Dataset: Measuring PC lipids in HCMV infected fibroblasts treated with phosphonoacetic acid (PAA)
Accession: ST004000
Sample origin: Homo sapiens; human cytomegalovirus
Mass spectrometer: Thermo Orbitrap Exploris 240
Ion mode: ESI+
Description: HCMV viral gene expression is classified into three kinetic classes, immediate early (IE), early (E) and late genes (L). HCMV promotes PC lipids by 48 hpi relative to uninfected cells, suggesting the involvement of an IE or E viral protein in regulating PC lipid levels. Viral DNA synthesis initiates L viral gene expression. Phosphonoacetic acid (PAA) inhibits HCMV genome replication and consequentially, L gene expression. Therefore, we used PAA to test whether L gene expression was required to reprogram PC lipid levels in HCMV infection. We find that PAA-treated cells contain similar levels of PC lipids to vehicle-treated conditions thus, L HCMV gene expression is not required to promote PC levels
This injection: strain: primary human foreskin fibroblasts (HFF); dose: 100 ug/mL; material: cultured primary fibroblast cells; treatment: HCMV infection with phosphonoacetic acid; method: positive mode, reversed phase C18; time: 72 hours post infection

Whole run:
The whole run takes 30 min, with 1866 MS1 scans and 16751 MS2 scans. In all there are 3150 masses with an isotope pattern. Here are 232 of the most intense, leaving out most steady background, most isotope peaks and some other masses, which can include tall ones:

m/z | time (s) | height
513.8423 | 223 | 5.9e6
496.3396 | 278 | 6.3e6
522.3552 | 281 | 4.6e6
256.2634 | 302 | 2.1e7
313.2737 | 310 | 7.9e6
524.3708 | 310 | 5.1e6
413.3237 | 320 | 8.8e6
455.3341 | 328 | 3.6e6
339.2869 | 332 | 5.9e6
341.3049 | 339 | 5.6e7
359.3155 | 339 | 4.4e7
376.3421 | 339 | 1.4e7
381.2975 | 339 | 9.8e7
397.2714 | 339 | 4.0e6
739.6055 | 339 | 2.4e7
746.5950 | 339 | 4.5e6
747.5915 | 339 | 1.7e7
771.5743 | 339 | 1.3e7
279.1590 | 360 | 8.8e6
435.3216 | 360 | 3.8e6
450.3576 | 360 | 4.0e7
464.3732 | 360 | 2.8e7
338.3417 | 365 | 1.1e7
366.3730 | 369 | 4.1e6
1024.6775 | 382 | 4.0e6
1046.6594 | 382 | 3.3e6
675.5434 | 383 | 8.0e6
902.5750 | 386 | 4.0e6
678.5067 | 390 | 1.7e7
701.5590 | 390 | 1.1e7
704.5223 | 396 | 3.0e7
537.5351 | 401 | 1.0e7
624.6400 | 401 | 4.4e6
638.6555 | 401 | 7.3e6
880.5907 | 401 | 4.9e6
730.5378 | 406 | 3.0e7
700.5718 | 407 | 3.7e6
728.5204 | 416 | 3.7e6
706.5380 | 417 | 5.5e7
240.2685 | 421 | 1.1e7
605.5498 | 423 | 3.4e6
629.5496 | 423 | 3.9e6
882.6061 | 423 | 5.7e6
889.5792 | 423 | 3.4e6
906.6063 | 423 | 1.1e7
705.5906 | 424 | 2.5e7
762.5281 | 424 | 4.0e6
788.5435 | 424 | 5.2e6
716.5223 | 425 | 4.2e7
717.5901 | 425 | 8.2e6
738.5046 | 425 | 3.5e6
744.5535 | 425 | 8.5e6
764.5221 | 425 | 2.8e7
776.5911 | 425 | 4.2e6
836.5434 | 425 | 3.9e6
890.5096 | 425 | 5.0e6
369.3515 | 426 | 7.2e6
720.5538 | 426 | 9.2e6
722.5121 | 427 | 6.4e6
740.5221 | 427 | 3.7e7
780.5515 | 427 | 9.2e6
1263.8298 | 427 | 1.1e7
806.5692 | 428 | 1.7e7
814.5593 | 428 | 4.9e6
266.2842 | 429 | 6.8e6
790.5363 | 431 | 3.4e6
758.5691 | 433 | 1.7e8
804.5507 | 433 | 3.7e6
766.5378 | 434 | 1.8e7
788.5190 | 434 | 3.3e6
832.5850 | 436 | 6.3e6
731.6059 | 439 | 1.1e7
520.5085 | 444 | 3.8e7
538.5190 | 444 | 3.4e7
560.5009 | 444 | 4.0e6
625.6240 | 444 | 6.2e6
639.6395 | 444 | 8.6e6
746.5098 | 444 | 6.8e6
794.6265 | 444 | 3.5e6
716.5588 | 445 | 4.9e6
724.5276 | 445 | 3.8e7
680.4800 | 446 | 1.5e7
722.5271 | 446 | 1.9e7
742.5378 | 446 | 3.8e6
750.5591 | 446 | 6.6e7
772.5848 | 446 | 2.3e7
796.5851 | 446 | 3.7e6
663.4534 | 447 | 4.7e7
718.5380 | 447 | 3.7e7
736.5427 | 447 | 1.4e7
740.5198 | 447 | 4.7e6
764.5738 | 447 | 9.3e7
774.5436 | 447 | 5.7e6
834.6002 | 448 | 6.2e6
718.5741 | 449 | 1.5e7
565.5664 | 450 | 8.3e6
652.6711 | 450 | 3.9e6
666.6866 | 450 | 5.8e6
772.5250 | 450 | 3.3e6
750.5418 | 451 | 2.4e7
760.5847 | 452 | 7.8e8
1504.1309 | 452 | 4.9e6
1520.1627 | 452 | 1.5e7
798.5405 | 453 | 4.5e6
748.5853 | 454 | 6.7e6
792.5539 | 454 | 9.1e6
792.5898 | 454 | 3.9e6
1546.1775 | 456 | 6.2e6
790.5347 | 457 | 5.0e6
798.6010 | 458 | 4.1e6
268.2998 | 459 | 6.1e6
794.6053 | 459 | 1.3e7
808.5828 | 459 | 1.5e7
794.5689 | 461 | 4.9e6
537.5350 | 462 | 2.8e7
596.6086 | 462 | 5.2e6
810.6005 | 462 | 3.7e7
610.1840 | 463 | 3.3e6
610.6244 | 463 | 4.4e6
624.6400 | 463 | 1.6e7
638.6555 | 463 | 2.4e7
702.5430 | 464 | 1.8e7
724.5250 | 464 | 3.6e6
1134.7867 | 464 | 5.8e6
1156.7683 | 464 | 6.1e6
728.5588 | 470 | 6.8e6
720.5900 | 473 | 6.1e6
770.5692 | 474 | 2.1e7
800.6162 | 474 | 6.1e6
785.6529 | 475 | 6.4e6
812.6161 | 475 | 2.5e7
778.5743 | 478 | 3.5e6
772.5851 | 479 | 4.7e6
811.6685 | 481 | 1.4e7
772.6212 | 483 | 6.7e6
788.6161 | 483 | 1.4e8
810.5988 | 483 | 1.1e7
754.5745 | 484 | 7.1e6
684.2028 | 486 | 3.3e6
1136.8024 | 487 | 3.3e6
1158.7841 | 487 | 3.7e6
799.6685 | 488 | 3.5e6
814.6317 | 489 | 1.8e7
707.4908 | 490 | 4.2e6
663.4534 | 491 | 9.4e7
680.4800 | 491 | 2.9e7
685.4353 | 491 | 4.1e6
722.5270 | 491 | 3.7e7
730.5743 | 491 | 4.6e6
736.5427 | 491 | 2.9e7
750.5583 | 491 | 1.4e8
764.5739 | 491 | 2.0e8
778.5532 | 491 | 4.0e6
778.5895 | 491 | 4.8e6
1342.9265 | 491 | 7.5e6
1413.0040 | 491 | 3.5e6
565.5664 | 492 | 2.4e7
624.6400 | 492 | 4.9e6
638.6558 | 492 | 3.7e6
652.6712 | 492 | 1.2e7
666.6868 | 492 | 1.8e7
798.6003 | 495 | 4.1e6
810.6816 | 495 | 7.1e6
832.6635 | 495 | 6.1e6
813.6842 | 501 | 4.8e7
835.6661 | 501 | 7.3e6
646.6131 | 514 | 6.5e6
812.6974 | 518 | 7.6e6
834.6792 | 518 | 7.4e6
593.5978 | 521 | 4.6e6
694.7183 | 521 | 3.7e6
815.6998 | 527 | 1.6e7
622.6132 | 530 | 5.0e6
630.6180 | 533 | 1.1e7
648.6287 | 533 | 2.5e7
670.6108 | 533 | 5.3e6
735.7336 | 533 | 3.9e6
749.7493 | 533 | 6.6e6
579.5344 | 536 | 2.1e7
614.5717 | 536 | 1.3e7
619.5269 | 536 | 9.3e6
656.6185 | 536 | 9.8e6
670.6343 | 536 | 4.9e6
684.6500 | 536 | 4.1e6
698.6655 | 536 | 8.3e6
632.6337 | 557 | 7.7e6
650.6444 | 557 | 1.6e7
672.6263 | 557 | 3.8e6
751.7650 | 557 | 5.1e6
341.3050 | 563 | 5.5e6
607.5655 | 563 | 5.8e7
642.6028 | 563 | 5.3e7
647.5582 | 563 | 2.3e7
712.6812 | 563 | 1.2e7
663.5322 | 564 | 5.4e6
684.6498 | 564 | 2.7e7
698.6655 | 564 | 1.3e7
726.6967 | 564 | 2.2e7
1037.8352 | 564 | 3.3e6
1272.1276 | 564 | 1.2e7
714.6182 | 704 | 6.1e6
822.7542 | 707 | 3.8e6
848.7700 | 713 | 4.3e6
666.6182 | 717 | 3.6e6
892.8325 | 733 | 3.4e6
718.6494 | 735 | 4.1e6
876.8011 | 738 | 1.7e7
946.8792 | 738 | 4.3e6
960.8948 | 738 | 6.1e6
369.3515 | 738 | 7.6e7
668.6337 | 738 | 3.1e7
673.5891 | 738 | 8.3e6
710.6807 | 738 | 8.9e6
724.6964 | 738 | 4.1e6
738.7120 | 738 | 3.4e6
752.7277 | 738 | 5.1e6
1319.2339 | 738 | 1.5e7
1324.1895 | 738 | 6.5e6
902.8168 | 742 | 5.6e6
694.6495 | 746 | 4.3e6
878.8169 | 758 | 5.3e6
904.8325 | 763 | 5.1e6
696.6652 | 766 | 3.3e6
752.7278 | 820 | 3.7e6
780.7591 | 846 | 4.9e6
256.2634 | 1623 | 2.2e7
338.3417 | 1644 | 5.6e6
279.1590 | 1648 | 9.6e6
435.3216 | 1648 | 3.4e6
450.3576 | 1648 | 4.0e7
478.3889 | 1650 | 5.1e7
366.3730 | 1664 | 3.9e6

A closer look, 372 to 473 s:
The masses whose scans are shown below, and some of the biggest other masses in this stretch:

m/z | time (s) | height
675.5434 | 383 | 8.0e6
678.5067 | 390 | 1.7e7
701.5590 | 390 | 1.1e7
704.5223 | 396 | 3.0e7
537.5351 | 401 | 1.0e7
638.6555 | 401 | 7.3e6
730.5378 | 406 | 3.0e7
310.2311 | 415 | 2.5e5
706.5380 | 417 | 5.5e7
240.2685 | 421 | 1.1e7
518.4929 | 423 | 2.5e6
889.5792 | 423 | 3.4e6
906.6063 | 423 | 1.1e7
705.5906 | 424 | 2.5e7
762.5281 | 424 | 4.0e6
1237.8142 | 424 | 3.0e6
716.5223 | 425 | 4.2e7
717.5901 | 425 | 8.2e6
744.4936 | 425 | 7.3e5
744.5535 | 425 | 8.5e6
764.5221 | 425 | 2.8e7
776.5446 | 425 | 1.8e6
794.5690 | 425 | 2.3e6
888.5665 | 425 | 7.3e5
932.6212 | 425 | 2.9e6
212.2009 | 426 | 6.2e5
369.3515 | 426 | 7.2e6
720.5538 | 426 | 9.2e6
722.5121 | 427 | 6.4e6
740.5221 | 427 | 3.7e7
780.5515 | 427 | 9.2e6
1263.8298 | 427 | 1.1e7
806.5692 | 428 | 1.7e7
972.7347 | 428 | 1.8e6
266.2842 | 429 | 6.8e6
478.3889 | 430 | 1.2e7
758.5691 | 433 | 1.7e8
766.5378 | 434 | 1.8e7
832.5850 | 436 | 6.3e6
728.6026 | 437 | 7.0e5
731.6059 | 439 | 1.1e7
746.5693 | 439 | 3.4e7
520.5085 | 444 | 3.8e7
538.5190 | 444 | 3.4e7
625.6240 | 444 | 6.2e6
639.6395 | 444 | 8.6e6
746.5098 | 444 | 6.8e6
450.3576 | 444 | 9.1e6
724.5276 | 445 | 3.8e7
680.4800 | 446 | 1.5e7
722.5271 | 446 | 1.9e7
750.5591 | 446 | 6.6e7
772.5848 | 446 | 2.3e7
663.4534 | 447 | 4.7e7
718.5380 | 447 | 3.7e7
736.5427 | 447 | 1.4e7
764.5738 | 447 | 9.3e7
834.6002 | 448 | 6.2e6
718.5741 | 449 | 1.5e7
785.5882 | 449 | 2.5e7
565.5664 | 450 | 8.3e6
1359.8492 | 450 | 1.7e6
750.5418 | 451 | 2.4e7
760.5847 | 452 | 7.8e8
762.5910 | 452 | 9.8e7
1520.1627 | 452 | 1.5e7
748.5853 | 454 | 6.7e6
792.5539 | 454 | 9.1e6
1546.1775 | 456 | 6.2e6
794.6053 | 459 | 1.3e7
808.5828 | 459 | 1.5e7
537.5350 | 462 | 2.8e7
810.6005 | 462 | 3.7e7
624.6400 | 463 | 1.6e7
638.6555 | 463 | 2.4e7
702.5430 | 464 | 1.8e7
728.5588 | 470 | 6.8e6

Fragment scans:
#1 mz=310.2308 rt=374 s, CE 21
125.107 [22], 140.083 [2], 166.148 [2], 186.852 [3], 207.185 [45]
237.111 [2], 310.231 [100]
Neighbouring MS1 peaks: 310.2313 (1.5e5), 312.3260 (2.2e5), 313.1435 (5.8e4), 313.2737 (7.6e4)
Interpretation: Tentatively N,N'-dicyclohexylthiomorpholine-4-carboximidamide, C1CCC(N=C(NC2CCCCC2)N2CCSCC2)CC1 (C17H31N3S, [M+H]+). This scan alone may not settle the call.
Structure candidates for C17H31N3S [M+H]+, most likely first: 52% N,N'-dicyclohexylthiomorpholine-4-carboximidamide, C1CCC(N=C(NC2CCCCC2)N2CCSCC2)CC1; 48% not listed
Fragment ions: 310.231 precursor; 207.185 C13H23N2+; 125.107 C7H13N2+

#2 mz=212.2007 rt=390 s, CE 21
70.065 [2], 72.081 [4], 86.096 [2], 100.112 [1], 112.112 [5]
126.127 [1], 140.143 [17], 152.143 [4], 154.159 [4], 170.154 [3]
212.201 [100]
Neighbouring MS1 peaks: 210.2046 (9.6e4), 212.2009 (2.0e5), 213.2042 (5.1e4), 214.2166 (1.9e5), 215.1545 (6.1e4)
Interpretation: Composition C13H26NO+; not identified further.
Fragment ions: 212.201 precursor; 170.154 C10H20NO+; 154.159 C10H20N+; 152.143 C10H18N+; 140.143 C9H18N+; 126.127 C8H16N+; 112.112 C7H14N+; 100.112 C6H14N+; 86.096 C5H12N+; 72.081 C4H10N+; 70.065 C4H8N+

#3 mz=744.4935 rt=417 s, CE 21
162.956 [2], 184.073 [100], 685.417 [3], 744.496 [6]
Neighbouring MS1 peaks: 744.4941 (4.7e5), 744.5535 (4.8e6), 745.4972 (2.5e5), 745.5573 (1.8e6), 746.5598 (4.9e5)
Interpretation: Composition C41H72NNaO7P+; not identified further. Likely class: Glycerophospholipids. This ion alone may not settle the call.

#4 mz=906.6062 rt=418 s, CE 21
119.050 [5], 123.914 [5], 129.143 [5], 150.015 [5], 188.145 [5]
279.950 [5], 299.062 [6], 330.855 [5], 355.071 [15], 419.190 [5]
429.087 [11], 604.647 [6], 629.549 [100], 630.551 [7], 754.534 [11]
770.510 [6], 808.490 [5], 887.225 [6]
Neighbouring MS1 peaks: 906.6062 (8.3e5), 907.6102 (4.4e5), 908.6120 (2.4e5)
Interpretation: Level 3: PI 38:3 | C47H85O13P | [M+NH4]+.
Fragment ions: 629.549 C41H73O4+; 419.190 C19H31O10+; 119.050 C8H7O+

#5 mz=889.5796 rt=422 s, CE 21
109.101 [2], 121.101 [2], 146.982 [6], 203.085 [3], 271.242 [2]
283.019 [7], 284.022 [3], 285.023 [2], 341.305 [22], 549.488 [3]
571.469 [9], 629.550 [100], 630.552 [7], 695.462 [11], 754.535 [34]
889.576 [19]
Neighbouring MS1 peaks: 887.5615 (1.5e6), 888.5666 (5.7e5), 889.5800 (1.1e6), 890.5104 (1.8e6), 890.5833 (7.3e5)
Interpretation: Comes out with scan 4, and together they fit one molecule, C47H85O13P, as [M+NH4]+ there and [M+H]+ here. So this ion is probably C47H86O13P+.
Fragment ions: 889.576 precursor; 629.550 C41H73O4+; 341.305 C21H41O3+

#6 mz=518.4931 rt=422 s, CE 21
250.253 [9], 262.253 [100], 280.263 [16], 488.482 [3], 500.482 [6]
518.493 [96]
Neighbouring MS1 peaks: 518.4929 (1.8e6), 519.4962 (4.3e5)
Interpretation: Composition C34H64NO2+; not identified further. Likely class: Sphingolipids.
Fragment ions: 518.493 precursor; 500.482 C34H62NO+; 280.263 C18H34NO+; 262.253 C18H32N+; 250.253 C17H32N+

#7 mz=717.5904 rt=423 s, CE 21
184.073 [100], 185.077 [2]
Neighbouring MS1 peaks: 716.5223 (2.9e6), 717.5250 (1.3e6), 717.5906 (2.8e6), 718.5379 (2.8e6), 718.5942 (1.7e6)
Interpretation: Ion C40H82N2O6P+, likely [M+H]+ of C40H81N2O6P; structure open.
Fragment ions: 184.073 C5H15NO4P+

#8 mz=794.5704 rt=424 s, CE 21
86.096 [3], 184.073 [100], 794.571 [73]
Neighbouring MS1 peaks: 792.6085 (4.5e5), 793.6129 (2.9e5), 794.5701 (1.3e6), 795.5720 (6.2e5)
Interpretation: Ion C45H81NO8P+, likely [M+H]+ of C45H80NO8P; structure open. Likely class: Glycerophospholipids.
Fragment ions: 794.571 precursor; 184.073 C5H15NO4P+

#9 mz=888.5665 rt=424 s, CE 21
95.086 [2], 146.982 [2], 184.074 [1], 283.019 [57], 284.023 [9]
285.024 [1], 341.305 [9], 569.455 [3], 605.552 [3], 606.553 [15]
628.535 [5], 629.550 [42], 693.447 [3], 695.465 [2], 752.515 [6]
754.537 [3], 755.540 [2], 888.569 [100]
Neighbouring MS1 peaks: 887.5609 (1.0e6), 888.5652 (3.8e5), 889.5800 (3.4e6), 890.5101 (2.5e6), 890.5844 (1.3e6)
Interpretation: [M+Na]+ of PI 36:1, C45H85O13P. What was isolated is the M+1 isotope of that ion.

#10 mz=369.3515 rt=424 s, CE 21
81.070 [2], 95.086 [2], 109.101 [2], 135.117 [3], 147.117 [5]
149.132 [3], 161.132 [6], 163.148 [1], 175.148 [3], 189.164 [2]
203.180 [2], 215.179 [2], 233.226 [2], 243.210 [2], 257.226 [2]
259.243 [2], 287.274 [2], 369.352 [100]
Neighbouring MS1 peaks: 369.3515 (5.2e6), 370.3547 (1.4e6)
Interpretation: Composition C27H45+; not identified further. May be an in-source fragment.
Fragment ions: 369.352 precursor; 287.274 C21H35+; 259.243 C19H31+; 257.226 C19H29+; 243.210 C18H27+; 233.226 C17H29+; 215.179 C16H23+; 203.180 C15H23+; 189.164 C14H21+; 175.148 C13H19+; 163.148 C12H19+; 161.132 C12H17+; 149.132 C11H17+; 147.117 C11H15+; 135.117 C10H15+; 109.101 C8H13+; 95.086 C7H11+; 81.070 C6H9+

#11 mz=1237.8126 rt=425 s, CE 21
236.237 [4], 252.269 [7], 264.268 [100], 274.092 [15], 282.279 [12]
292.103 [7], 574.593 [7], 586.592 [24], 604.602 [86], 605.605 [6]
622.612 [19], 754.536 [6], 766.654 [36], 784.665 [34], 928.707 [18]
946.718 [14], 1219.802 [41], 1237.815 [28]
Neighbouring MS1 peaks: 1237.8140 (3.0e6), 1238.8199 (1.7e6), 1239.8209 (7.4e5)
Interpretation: Ion C63H117N2O21+, likely [M+H]+ of C63H116N2O21; structure open. Likely class: Sphingolipids.
Structure candidates for C63H116N2O21 [M+H]+, most likely first: 45% GM3 d18:1/22:0, CCCCCCCCCCCCCC=CC(O)C(COC1OC(CO)C(OC2OC(CO)C(O)C(OC3(C(=O)O)CC(O)C(NC(C)=O)C(C(O)C(O)CO)O3)C2O)C(O)C1O)NC(=O)CCCCCCCCCCCCCCCCCCCCC; 55% not listed
Fragment ions: 1237.815 precursor; 1219.802 C63H115N2O20+; 946.718 C52H100NO13+; 928.707 C52H98NO12+; 784.665 C46H90NO8+; 766.654 C46H88NO7+; 292.103 C11H18NO8+; 282.279 C18H36NO+; 274.092 C11H16NO7+; 264.268 C18H34N+; 252.269 C17H34N+

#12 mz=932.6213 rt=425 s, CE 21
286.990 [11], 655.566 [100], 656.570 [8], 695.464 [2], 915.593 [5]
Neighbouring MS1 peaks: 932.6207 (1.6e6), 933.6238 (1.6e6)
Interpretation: [M+NH4]+ of PI 40:4, C49H87O13P (rule-based lipid annotation).
Fragment ions: 915.593 C49H88O13P+; 655.566 C43H75O4+; 286.990 C9H5NO10+•

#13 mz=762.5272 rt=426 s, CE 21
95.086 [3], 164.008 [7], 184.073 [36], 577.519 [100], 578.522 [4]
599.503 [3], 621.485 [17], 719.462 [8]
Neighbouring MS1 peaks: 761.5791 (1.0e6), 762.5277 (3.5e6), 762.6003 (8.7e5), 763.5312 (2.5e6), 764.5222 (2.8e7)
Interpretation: Lipid: PS 34:1 (C40H76NO10P, [M+H]+). Sum composition; the individual chains are not resolved.
Fragment ions: 621.485 C34H70O7P+; 577.519 C37H69O4+

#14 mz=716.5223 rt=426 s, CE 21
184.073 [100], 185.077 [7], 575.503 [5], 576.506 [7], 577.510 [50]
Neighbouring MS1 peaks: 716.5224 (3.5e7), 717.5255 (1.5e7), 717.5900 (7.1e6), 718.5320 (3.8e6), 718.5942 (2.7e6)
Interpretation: Composition C39H75NO8P+; not identified further.
Fragment ions: 575.503 C37H67O4+; 184.073 C5H15NO4P+

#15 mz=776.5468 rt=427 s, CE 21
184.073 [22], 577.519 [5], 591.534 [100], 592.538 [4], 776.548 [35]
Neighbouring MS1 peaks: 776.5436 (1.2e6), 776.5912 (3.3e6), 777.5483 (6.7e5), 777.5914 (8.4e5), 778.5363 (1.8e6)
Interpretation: Ion C41H79NO10P+, likely [M+H]+ of C41H78NO10P; structure open. Likely class: Glycerophospholipids.
Fragment ions: 776.548 precursor; 591.534 C38H71O4+; 577.519 C37H69O4+; 184.073 C5H15NO4P+

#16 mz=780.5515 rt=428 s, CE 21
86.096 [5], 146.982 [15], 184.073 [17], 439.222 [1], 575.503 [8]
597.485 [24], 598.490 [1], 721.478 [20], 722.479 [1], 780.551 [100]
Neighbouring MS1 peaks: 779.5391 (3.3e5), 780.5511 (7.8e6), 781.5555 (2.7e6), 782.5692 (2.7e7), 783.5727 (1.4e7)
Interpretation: Ion C42H80NNaO8P+, likely [M+Na]+ of C42H80NO8P; structure open. Likely class: Glycerophospholipids.
Fragment ions: 780.551 precursor; 721.478 C39H71NaO8P+; 575.503 C37H67O4+; 146.982 C2H5NaO4P+; 86.096 C5H12N+

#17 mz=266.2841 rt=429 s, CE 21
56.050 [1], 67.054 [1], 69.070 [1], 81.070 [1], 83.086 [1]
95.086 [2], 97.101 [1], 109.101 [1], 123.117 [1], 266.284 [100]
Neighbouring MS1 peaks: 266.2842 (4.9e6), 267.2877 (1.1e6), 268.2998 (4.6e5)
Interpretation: Composition C18H36N+; not identified further.
Fragment ions: 266.284 precursor; 123.117 C9H15+; 109.101 C8H13+; 97.101 C7H13+; 95.086 C7H11+; 83.086 C6H11+; 81.070 C6H9+; 69.070 C5H9+; 67.054 C5H7+; 56.050 C3H6N+

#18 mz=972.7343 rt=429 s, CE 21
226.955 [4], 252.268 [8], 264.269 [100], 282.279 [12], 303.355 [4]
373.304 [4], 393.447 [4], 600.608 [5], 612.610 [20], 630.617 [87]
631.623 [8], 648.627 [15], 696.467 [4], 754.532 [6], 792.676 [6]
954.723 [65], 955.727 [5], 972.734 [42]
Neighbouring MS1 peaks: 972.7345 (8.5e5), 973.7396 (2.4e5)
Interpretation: Ion C54H102NO13+, likely [M+H]+ of C54H101NO13; structure open. Likely class: Sphingolipids.
Fragment ions: 972.734 precursor; 954.723 C54H100NO12+; 754.532 C38H76NO13+; 648.627 C42H82NO3+; 630.617 C42H80NO2+; 600.608 C41H78NO+; 282.279 C18H36NO+; 264.269 C18H34N+; 252.268 C17H34N+

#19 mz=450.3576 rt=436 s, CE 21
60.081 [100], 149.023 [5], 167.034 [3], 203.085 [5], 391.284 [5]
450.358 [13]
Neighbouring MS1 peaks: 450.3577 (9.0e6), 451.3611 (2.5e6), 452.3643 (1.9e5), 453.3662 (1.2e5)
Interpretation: Composition C27H48NO4+; not identified further.
Fragment ions: 450.358 precursor; 391.284 C24H39O4+; 149.023 C8H5O3+; 60.081 C3H10N+

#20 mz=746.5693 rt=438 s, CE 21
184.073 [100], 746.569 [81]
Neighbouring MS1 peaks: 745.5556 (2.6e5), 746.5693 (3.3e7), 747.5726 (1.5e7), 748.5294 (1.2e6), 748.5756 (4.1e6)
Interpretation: Ion C41H81NO8P+, likely [M+H]+ of C41H80NO8P; structure open. Likely class: Glycerophospholipids.
Fragment ions: 746.569 precursor; 184.073 C5H15NO4P+

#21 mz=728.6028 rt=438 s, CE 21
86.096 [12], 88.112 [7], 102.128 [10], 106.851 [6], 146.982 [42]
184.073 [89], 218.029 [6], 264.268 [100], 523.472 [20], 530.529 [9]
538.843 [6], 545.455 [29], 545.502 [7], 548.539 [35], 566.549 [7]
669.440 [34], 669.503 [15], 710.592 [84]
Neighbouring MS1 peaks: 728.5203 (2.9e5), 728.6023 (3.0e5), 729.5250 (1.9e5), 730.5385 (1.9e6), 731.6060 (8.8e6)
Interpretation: HexCer 18:1;O2/18:0, C42H81NO8, [M+H]+; hexosylceramide by its class-specific fragments.
Fragment ions: 710.592 C42H80NO7+; 566.549 C36H72NO3+; 548.539 C36H70NO2+; 530.529 C36H68NO+; 523.472 C33H63O4+; 264.268 C18H34N+; 218.029 C7H8NO7+; 102.128 C6H16N+; 88.112 C5H14N+

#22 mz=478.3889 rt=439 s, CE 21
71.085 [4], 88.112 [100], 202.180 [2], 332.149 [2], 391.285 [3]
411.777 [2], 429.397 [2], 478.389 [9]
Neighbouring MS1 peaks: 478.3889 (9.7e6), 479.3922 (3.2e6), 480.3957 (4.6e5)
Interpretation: Best ion formula, uncertain: C29H52NO4+.
Fragment ions: 478.389 precursor; 88.112 C5H14N+

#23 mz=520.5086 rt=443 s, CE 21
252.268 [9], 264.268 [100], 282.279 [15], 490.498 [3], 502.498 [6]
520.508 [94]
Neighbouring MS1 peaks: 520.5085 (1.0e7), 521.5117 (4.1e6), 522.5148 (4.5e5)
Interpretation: Composition C34H66NO2+; not identified further.
Fragment ions: 520.508 precursor; 502.498 C34H64NO+; 282.279 C18H36NO+; 264.268 C18H34N+; 252.268 C17H34N+

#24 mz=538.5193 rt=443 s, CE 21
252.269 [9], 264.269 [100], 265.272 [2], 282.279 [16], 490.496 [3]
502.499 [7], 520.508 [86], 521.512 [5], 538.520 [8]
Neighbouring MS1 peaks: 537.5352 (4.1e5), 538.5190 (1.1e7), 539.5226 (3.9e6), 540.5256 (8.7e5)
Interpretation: The fragments point to ceramide: Cer 18:1;O2/16:0, C34H67NO3, [M+H]+.
Fragment ions: 538.520 precursor; 520.508 C34H66NO2+; 502.499 C34H64NO+; 282.279 C18H36NO+; 264.269 C18H34N+; 252.269 C17H34N+

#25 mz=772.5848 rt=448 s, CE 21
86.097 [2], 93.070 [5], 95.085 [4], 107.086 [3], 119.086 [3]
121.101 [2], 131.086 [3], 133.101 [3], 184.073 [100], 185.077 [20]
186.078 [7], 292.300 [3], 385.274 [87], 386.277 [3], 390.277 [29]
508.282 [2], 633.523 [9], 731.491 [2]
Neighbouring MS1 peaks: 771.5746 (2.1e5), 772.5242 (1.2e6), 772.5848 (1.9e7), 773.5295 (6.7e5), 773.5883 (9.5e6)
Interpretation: Composition C43H83NO8P+; not identified further. Likely class: Glycerophospholipids.
Fragment ions: 633.523 C36H74O6P+; 390.277 C20H41NO4P+; 385.274 C25H37O3+; 184.073 C5H15NO4P+; 95.085 C7H11+; 93.070 C7H9+

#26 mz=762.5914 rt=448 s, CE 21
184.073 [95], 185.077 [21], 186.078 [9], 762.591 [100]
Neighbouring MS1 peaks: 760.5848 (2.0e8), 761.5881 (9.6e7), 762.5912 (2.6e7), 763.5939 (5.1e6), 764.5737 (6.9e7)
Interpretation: Likely the lipid PC 34:1 (C42H82NO8P, [M+H]+). What was isolated is the M+2 isotope of that ion.

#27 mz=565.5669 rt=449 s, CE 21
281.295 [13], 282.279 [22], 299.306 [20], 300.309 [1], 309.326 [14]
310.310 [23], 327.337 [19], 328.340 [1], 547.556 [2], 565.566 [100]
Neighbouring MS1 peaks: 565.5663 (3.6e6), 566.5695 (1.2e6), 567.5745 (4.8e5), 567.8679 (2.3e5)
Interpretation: Composition C36H73N2O2+; not identified further. Likely class: Fatty Acyls.
Fragment ions: 565.566 precursor; 547.556 C36H71N2O+; 327.337 C20H43N2O+; 310.310 C20H40NO+; 309.326 C20H41N2+; 299.306 C18H39N2O+; 282.279 C18H36NO+; 281.295 C18H37N2+

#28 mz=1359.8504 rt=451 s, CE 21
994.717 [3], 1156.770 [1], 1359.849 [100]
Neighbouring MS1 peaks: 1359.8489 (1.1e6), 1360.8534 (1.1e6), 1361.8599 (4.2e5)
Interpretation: Ion C68H124N2NaO23+, likely [M+Na]+ of C68H124N2O23; structure open.
Fragment ions: 1359.849 precursor; 1156.770 C60H111NNaO18+

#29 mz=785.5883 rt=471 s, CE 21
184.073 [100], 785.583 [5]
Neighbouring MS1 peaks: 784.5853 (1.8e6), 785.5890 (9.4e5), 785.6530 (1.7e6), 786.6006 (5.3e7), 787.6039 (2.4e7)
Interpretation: Likely the lipid PC 36:3 (C44H82NO8P, [M+H]+). What was isolated is the M+1 isotope of that ion. The spectrum may be mixed.

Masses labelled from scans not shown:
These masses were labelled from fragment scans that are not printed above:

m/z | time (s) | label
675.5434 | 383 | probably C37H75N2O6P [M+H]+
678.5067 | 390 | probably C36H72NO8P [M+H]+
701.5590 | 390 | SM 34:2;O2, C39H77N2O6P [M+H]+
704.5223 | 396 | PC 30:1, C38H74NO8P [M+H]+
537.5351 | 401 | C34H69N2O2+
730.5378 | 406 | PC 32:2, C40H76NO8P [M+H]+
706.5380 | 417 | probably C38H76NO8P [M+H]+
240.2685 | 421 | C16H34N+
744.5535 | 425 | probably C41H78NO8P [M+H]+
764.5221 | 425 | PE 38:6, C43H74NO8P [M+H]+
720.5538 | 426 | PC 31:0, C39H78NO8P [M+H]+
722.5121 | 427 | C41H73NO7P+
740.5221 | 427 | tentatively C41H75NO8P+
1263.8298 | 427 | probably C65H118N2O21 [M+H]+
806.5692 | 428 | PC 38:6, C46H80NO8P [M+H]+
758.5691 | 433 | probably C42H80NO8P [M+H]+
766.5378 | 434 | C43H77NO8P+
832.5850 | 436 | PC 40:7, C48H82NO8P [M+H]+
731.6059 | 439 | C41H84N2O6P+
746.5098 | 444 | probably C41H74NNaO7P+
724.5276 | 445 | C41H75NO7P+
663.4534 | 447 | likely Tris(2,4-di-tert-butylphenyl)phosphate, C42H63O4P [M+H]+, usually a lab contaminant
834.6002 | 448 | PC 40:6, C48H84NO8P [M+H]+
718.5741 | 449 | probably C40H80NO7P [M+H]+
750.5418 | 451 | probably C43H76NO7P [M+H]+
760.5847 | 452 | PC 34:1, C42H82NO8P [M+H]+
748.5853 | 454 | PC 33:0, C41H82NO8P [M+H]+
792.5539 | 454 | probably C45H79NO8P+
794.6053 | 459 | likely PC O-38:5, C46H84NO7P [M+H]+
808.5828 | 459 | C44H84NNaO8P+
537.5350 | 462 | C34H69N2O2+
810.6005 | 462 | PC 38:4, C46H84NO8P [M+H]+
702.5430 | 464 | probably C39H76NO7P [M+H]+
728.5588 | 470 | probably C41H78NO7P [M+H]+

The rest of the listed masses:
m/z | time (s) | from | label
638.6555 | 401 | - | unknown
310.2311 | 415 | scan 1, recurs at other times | tentatively N,N'-dicyclohexylthiomorpholine-4-carboximidamide, C17H31N3S [M+H]+ (perhaps background, or a peak's tail)
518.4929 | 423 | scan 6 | C34H64NO2+
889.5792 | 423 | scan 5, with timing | probably [M+H]+ of the molecule that gives 906.6063 (PI 38:3)
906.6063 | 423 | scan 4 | PI 38:3, C47H85O13P [M+NH4]+
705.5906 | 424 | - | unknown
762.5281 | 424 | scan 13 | PS 34:1, C40H76NO10P [M+H]+
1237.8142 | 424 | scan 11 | probably C63H116N2O21 [M+H]+
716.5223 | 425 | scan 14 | C39H75NO8P+
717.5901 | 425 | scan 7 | probably C40H81N2O6P [M+H]+
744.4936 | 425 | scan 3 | probably C41H72NNaO7P+
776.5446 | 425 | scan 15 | probably C41H78NO10P [M+H]+
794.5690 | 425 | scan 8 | probably C45H80NO8P [M+H]+
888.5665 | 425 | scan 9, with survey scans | probably an isotope peak of 887.5613
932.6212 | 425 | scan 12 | PI 40:4, C49H87O13P [M+NH4]+
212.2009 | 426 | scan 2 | C13H26NO+
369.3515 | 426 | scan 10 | C27H45+
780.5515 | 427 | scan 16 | probably C42H80NO8P [M+Na]+
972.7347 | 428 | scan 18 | probably C54H101NO13 [M+H]+
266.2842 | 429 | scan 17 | C18H36N+
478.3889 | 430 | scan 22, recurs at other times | tentatively C29H52NO4+ (perhaps background, or a peak's tail)
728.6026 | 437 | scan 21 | HexCer 18:1;O2/18:0, C42H81NO8 [M+H]+
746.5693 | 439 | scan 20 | probably C41H80NO8P [M+H]+
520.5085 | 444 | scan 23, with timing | probably [M+H-H2O]+ of the molecule that gives 538.5190 (Cer 18:1;O2/16:0)
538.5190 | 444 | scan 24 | Cer 18:1;O2/16:0, C34H67NO3 [M+H]+
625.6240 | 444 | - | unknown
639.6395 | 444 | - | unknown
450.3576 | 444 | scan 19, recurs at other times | C27H48NO4+ (perhaps background, or a peak's tail)
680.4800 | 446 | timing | probably [M+NH4]+ of the molecule that gives 663.4534 (likely Tris(2,4-di-tert-butylphenyl)phosphate), usually a lab contaminant
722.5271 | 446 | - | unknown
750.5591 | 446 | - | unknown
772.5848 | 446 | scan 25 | C43H83NO8P+
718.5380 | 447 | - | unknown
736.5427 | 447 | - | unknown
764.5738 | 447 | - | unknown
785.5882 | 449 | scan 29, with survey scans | probably an isotope peak of 784.5848
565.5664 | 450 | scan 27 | C36H73N2O2+
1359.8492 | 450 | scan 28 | probably C68H124N2O23 [M+Na]+
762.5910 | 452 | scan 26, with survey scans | probably an isotope peak of 760.5847
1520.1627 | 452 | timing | probably [2M+H]+ of the molecule that gives 760.5847 (PC 34:1)
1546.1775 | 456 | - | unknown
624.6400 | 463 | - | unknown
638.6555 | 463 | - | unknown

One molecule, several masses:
- At 423 s, 2 masses probably come from one molecule, PI 38:3 (C47H85O13P): 906.6063 [M+NH4]+ and 889.5792 [M+H]+.
- At 444 s, 2 masses probably come from one molecule, Cer 18:1;O2/16:0 (C34H67NO3): 538.5190 [M+H]+ and 520.5085 [M+H-H2O]+.
- At 447 s, 2 masses probably come from one molecule, likely Tris(2,4-di-tert-butylphenyl)phosphate (C42H63O4P), usually a lab contaminant: 663.4534 [M+H]+ and 680.4800 [M+NH4]+.
- At 452 s, 2 masses probably come from one molecule, PC 34:1 (C42H82NO8P): 760.5847 [M+H]+ and 1520.1627 [2M+H]+.